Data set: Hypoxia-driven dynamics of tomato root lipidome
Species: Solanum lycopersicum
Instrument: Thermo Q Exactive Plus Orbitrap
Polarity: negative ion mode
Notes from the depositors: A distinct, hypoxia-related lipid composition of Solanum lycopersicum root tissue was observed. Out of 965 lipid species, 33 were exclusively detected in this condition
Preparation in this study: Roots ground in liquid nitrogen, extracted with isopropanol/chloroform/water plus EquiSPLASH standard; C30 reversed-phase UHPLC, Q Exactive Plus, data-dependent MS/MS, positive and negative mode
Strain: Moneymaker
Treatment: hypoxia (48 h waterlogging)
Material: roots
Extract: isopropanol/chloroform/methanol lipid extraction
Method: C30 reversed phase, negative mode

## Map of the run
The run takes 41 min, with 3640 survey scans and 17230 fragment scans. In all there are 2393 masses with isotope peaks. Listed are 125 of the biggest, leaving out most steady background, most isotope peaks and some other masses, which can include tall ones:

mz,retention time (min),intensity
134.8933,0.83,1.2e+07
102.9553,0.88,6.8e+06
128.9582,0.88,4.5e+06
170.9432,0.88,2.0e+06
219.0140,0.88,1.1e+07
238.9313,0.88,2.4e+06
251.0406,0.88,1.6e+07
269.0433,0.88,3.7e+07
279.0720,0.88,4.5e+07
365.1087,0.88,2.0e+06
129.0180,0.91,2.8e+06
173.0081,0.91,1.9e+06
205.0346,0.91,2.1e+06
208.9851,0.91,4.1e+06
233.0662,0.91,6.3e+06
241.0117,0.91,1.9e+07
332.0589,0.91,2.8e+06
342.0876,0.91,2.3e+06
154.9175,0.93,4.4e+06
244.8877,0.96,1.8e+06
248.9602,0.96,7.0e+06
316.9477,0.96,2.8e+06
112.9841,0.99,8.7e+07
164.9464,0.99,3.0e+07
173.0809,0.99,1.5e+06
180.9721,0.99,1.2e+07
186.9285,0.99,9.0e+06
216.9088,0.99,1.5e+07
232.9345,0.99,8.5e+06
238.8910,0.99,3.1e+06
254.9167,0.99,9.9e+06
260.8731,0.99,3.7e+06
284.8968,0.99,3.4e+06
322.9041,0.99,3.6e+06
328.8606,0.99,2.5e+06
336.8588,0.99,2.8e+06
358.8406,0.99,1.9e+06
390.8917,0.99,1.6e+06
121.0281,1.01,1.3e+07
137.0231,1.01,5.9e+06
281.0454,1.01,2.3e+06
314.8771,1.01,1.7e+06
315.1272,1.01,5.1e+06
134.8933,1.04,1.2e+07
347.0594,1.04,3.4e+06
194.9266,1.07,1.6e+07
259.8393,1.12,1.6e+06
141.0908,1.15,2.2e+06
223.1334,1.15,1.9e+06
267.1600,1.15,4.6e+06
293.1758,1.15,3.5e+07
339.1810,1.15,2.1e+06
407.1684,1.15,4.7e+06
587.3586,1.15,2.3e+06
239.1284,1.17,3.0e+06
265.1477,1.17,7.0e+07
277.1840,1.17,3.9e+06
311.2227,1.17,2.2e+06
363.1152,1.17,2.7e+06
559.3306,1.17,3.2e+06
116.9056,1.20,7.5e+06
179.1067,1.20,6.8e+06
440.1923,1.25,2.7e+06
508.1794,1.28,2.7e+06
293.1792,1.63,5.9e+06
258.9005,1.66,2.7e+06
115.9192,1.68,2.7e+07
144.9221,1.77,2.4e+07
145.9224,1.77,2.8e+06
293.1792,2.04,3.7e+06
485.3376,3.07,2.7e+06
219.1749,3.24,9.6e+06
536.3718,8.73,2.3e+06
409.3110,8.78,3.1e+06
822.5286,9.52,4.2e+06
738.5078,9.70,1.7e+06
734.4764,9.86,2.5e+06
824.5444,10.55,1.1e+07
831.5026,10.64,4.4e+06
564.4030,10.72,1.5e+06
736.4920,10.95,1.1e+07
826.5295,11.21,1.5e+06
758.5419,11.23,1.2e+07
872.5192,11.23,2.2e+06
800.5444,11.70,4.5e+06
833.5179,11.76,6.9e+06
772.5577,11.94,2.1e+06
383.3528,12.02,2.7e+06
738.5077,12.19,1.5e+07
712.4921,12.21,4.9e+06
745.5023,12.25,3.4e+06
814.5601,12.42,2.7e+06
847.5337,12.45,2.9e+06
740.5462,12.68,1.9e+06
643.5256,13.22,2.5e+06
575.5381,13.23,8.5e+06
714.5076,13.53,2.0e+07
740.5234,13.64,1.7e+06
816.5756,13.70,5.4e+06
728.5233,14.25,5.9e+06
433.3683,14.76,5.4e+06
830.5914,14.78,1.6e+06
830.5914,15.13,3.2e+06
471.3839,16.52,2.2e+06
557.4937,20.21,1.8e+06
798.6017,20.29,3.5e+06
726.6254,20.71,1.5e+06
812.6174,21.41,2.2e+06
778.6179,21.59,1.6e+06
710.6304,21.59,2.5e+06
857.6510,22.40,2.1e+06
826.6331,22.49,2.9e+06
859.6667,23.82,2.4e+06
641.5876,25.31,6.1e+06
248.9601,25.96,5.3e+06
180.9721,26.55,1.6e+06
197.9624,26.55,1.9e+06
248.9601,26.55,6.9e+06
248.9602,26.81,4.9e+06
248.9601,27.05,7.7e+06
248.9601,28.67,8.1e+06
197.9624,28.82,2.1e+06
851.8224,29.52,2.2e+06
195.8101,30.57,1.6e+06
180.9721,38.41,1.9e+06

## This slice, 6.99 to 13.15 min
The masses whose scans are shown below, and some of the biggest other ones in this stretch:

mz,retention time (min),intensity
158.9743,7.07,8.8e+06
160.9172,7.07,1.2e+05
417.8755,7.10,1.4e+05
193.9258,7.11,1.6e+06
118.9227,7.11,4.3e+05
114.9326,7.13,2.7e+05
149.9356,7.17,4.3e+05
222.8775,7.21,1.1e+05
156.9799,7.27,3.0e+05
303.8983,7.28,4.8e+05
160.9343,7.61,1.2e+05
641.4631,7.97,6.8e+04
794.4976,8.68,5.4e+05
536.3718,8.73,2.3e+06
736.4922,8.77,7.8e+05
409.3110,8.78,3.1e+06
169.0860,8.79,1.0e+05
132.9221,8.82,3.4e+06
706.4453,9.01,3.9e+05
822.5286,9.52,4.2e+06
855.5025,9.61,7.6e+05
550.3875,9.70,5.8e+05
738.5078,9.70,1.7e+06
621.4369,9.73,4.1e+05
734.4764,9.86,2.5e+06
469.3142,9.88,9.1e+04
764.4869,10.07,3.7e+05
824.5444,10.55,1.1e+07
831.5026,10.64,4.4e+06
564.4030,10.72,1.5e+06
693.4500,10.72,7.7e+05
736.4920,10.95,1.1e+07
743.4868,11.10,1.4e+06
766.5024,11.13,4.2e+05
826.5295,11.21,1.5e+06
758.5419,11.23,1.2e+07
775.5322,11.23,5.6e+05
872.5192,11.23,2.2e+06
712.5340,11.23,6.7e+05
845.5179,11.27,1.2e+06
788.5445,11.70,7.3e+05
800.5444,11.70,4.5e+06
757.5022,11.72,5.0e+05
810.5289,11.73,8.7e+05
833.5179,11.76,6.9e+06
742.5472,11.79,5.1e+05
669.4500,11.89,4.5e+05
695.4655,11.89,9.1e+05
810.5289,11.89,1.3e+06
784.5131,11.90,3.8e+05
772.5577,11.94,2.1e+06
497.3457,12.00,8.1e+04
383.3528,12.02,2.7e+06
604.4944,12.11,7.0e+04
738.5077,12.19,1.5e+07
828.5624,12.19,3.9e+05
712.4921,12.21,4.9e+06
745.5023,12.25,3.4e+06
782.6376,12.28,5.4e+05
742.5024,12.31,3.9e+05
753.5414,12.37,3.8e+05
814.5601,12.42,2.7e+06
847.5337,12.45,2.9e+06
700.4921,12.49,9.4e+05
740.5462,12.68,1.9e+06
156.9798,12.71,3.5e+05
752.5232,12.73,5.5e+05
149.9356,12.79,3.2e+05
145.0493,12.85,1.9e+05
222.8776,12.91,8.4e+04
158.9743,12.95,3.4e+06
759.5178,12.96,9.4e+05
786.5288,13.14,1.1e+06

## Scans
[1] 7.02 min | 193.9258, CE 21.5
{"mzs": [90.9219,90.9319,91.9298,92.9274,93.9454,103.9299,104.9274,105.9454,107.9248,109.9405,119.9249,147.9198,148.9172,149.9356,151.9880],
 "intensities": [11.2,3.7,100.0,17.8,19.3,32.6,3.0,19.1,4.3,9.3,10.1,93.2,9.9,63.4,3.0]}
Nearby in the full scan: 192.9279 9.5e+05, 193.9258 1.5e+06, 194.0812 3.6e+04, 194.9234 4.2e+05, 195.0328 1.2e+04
Reads as inorganic or metal-containing ion. Estimated probability 0.80.

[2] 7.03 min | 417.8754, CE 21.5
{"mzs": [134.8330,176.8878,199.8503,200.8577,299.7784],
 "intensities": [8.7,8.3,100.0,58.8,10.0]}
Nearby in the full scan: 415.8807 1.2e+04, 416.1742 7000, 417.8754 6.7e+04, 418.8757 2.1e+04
Reads as inorganic or metal-containing ion. Estimated probability 0.80.

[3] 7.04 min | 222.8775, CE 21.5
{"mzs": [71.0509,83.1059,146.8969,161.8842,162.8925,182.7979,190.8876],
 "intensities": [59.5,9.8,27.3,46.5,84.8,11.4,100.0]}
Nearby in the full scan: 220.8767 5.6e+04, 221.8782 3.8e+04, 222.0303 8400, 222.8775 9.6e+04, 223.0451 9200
Reads as inorganic or metal-containing ion. Estimated probability 0.80.

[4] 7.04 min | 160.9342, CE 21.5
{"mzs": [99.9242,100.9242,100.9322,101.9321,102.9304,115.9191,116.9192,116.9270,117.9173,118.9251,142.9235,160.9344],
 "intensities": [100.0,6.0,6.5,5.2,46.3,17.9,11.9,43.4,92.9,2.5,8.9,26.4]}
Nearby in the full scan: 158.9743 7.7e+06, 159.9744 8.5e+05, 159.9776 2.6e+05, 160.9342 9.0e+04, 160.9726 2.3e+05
Reads as inorganic or metal-containing ion. Estimated probability 0.80. The spectrum may be mixed.

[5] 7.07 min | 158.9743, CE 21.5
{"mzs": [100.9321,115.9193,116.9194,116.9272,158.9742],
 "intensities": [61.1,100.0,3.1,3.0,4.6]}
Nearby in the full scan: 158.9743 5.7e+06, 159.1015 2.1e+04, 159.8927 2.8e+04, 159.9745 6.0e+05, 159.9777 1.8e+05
Reads as inorganic or metal-containing ion. Estimated probability 0.80.

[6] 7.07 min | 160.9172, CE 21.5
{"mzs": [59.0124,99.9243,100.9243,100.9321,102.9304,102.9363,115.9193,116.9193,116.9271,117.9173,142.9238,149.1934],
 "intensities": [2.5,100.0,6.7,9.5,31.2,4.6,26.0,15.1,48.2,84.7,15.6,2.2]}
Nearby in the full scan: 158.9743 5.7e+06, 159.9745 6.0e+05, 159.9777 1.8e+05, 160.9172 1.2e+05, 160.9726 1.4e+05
Reads as inorganic or metal-containing ion. Estimated probability 0.80. The spectrum may be mixed.

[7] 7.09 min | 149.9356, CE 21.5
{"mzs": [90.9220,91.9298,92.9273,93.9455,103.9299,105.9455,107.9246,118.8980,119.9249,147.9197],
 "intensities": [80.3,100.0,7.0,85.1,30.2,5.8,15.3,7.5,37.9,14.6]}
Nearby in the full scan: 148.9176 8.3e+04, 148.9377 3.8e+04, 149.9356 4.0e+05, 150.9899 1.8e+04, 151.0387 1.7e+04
Reads as inorganic or metal-containing ion. Estimated probability 0.80.

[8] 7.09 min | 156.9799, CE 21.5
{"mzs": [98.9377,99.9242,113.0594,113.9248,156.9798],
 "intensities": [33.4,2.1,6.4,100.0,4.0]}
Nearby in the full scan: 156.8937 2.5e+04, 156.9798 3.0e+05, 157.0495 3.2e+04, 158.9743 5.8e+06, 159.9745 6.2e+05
Reads as inorganic or metal-containing ion. Estimated probability 0.80.

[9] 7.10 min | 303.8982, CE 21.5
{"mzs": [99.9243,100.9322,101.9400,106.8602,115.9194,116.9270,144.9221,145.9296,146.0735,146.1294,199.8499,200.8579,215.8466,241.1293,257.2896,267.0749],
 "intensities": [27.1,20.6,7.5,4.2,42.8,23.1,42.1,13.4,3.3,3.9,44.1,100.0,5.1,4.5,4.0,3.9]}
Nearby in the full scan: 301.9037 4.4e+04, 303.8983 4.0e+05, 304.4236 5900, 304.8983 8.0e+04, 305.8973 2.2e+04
Reads as inorganic or metal-containing ion. Estimated probability 0.80.

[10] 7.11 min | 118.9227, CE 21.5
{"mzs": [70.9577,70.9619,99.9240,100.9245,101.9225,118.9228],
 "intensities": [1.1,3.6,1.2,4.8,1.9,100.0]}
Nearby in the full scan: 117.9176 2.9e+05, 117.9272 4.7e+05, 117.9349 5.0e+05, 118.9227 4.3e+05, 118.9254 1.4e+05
Reads as inorganic or metal-containing ion. Estimated probability 0.80.

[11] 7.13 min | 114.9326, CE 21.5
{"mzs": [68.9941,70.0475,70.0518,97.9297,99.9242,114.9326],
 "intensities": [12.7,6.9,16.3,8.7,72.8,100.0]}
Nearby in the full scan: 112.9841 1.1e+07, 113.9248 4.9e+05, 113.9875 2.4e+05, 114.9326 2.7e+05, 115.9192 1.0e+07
Reads as inorganic or metal-containing ion. This scan alone may not settle the call. Estimated probability 0.78.

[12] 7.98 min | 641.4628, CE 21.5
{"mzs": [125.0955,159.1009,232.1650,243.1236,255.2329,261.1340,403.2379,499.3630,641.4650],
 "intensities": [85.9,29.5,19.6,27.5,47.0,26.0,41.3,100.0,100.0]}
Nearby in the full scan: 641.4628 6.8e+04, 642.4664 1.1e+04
Ion formula probably C36H65O9-.
Peak formulas, by exact mass: 243.1236 C12H19O5-; 255.2329 C16H31O2-; 261.1340 C12H21O6-; 499.3630 C28H51O7-; 641.4650 C36H65O9- (precursor)

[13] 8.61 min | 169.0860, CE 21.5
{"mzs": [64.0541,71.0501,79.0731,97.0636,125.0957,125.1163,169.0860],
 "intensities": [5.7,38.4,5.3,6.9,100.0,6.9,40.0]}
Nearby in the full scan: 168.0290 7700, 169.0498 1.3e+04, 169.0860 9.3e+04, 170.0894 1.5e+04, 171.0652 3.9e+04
Losses from the precursor: CO2 to 125.0957.

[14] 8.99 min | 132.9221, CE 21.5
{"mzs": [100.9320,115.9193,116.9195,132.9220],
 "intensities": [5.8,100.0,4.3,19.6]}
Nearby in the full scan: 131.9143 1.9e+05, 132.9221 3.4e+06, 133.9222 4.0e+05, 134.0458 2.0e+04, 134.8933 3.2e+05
Reads as inorganic or metal-containing ion. This scan alone may not settle the call. Estimated probability 0.78.

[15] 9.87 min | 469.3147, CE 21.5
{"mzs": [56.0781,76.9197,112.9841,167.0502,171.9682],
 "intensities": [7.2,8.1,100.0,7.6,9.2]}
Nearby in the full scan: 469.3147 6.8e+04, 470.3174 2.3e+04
Ion formula probably C24H46NaO7-. Another ion of the same compound would help confirm this. Much of the strong signal is not assigned to this ion.

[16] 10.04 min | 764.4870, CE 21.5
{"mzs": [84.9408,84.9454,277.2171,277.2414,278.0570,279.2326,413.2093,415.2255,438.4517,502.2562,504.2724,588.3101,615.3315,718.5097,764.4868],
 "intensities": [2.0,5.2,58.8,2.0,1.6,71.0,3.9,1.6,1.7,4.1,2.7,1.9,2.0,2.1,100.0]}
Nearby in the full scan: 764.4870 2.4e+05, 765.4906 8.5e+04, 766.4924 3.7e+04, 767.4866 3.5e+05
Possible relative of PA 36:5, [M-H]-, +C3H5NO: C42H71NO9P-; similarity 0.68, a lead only.

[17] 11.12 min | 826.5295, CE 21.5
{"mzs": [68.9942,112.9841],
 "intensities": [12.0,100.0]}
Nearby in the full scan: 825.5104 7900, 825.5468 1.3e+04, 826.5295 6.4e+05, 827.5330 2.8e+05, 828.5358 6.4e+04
Ion formula probably C42H75F3NO11-. Another ion of the same compound would help confirm this.

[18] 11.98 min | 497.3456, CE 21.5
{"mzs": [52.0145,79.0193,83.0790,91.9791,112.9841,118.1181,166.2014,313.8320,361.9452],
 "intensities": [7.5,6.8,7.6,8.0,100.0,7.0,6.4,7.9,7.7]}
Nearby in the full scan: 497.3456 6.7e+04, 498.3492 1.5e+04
Ion formula probably C26H50NaO7-. Another ion of the same compound would help confirm this. Much of the strong signal is not assigned to this ion.

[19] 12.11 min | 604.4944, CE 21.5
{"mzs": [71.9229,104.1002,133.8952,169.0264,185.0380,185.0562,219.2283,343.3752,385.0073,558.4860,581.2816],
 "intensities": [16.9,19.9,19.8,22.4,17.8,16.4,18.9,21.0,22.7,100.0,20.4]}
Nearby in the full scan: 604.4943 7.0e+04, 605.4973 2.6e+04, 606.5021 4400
Ion formula probably C37H66NO5-. Much of the strong signal is not assigned to this ion.

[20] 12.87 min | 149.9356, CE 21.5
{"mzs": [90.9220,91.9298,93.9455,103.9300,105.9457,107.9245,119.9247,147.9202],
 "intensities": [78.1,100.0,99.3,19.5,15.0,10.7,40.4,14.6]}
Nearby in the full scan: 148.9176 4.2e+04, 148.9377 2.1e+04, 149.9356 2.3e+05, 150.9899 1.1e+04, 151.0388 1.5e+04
Reads as inorganic or metal-containing ion. Estimated probability 0.80.

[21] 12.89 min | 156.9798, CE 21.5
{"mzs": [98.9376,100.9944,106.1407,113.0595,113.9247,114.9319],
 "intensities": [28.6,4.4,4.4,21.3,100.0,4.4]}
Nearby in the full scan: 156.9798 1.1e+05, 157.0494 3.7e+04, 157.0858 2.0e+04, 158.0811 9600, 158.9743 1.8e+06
Reads as inorganic or metal-containing ion. Estimated probability 0.80.

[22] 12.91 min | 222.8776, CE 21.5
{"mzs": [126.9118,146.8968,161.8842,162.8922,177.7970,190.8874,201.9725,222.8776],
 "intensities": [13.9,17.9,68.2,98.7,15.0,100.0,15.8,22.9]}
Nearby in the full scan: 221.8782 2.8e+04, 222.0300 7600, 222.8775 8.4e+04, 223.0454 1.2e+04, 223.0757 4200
Reads as inorganic or metal-containing ion. Estimated probability 0.80.

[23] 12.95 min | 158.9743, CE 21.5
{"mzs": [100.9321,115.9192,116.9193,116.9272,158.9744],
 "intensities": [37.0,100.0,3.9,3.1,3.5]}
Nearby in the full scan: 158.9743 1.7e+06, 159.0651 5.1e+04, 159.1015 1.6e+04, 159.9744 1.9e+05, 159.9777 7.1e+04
Reads as inorganic or metal-containing ion. Estimated probability 0.80.

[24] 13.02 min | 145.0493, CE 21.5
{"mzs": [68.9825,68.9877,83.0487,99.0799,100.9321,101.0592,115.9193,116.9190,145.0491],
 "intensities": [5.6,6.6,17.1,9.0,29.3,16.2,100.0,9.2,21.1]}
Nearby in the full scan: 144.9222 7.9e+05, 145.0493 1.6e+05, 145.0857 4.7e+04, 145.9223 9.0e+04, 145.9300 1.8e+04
Reads as inorganic or metal-containing ion. This scan alone may not settle the call. Estimated probability 0.78. The spectrum may be mixed.

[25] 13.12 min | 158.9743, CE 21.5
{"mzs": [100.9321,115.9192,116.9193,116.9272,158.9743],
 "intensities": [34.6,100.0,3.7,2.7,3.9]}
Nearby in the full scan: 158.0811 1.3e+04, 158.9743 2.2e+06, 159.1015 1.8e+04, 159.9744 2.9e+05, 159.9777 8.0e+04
Reads as inorganic or metal-containing ion. Estimated probability 0.80.

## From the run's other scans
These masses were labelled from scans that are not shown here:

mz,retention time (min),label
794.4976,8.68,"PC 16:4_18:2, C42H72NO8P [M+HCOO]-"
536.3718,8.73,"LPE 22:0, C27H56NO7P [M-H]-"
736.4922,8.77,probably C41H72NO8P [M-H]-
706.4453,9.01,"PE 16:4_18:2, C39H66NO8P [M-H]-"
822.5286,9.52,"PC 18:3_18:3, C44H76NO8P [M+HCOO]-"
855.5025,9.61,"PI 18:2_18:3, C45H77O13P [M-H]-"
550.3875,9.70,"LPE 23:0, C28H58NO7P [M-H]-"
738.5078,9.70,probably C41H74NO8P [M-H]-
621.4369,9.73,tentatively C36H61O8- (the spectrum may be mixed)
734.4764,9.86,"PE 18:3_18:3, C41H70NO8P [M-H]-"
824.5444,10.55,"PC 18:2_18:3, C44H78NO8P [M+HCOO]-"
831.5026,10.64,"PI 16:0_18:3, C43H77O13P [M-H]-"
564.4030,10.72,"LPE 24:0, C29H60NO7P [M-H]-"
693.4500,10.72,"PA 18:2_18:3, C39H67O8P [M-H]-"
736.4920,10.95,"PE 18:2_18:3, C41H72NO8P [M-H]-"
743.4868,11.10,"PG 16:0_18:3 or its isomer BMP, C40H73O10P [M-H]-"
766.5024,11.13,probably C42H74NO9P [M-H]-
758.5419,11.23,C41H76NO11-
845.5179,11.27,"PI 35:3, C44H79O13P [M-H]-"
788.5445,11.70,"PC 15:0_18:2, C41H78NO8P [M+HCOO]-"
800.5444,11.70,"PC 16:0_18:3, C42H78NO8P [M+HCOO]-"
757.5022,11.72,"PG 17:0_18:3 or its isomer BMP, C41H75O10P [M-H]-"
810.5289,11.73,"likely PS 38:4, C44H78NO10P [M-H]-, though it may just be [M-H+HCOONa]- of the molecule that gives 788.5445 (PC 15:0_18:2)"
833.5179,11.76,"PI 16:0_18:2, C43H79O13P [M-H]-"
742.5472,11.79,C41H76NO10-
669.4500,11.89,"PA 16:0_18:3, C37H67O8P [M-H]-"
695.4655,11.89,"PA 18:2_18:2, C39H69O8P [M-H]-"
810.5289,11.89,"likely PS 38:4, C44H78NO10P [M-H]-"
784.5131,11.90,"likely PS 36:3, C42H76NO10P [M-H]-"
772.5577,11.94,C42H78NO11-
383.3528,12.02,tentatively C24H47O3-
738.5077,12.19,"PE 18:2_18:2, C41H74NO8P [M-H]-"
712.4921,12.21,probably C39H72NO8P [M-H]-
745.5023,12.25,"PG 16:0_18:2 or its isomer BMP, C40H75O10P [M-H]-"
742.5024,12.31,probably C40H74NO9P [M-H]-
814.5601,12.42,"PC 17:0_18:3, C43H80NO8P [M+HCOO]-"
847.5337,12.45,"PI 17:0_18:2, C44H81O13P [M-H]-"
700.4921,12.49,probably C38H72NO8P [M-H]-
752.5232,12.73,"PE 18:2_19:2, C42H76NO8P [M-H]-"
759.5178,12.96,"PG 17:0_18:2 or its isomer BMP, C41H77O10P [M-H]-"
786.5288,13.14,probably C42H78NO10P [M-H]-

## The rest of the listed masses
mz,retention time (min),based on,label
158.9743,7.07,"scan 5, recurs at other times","probably an inorganic or metal-containing ion (perhaps background, or a peak's tail)"
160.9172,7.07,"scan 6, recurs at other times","probably an inorganic or metal-containing ion (perhaps background, or a peak's tail)"
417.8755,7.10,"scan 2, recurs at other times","probably an inorganic or metal-containing ion (perhaps background, or a peak's tail)"
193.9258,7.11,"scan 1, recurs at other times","probably an inorganic or metal-containing ion (perhaps background, or a peak's tail)"
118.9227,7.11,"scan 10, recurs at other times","probably an inorganic or metal-containing ion (perhaps background, or a peak's tail)"
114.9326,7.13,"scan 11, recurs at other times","probably an inorganic or metal-containing ion (perhaps background, or a peak's tail)"
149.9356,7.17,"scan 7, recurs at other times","probably an inorganic or metal-containing ion (perhaps background, or a peak's tail)"
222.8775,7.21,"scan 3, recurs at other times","probably an inorganic or metal-containing ion (perhaps background, or a peak's tail)"
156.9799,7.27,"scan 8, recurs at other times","probably an inorganic or metal-containing ion (perhaps background, or a peak's tail)"
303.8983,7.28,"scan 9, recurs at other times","probably an inorganic or metal-containing ion (perhaps background, or a peak's tail)"
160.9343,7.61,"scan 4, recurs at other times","probably an inorganic or metal-containing ion (perhaps background, or a peak's tail)"
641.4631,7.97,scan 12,tentatively C36H65O9-
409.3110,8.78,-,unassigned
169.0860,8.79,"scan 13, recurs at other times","unassigned (perhaps background, or a peak's tail)"
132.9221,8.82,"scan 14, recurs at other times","probably an inorganic or metal-containing ion (perhaps background, or a peak's tail)"
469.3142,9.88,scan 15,tentatively C24H46NaO7- (the spectrum may be mixed)
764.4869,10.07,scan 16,unassigned
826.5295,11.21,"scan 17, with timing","tentatively C42H75F3NO11-, though it may just be [M+HCOO+HCOONa]- of the molecule that gives 758.5419 (C40H75NO9)"
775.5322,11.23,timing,probably [M+NO3]- of the molecule that gives 758.5419 (C40H75NO9)
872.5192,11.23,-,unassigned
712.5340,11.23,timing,probably [M-H]- of the molecule that gives 758.5419 (C40H75NO9)
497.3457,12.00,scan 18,tentatively C26H50NaO7- (the spectrum may be mixed)
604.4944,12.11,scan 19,tentatively C37H66NO5- (the spectrum may be mixed)
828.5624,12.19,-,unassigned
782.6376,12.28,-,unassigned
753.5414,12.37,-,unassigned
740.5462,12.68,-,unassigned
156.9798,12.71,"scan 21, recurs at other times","probably an inorganic or metal-containing ion (perhaps background, or a peak's tail)"
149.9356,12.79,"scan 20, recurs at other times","probably an inorganic or metal-containing ion (perhaps background, or a peak's tail)"
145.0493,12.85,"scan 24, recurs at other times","probably an inorganic or metal-containing ion (perhaps background, or a peak's tail)"
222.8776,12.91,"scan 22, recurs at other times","probably an inorganic or metal-containing ion (perhaps background, or a peak's tail)"
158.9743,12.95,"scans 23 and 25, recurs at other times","probably an inorganic or metal-containing ion (perhaps background, or a peak's tail)"

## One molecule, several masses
- At 11.23 min, 3 masses probably come from one molecule, C40H75NO9: 758.5419 [M+HCOO]-, 712.5340 [M-H]- and 775.5322 [M+NO3]-.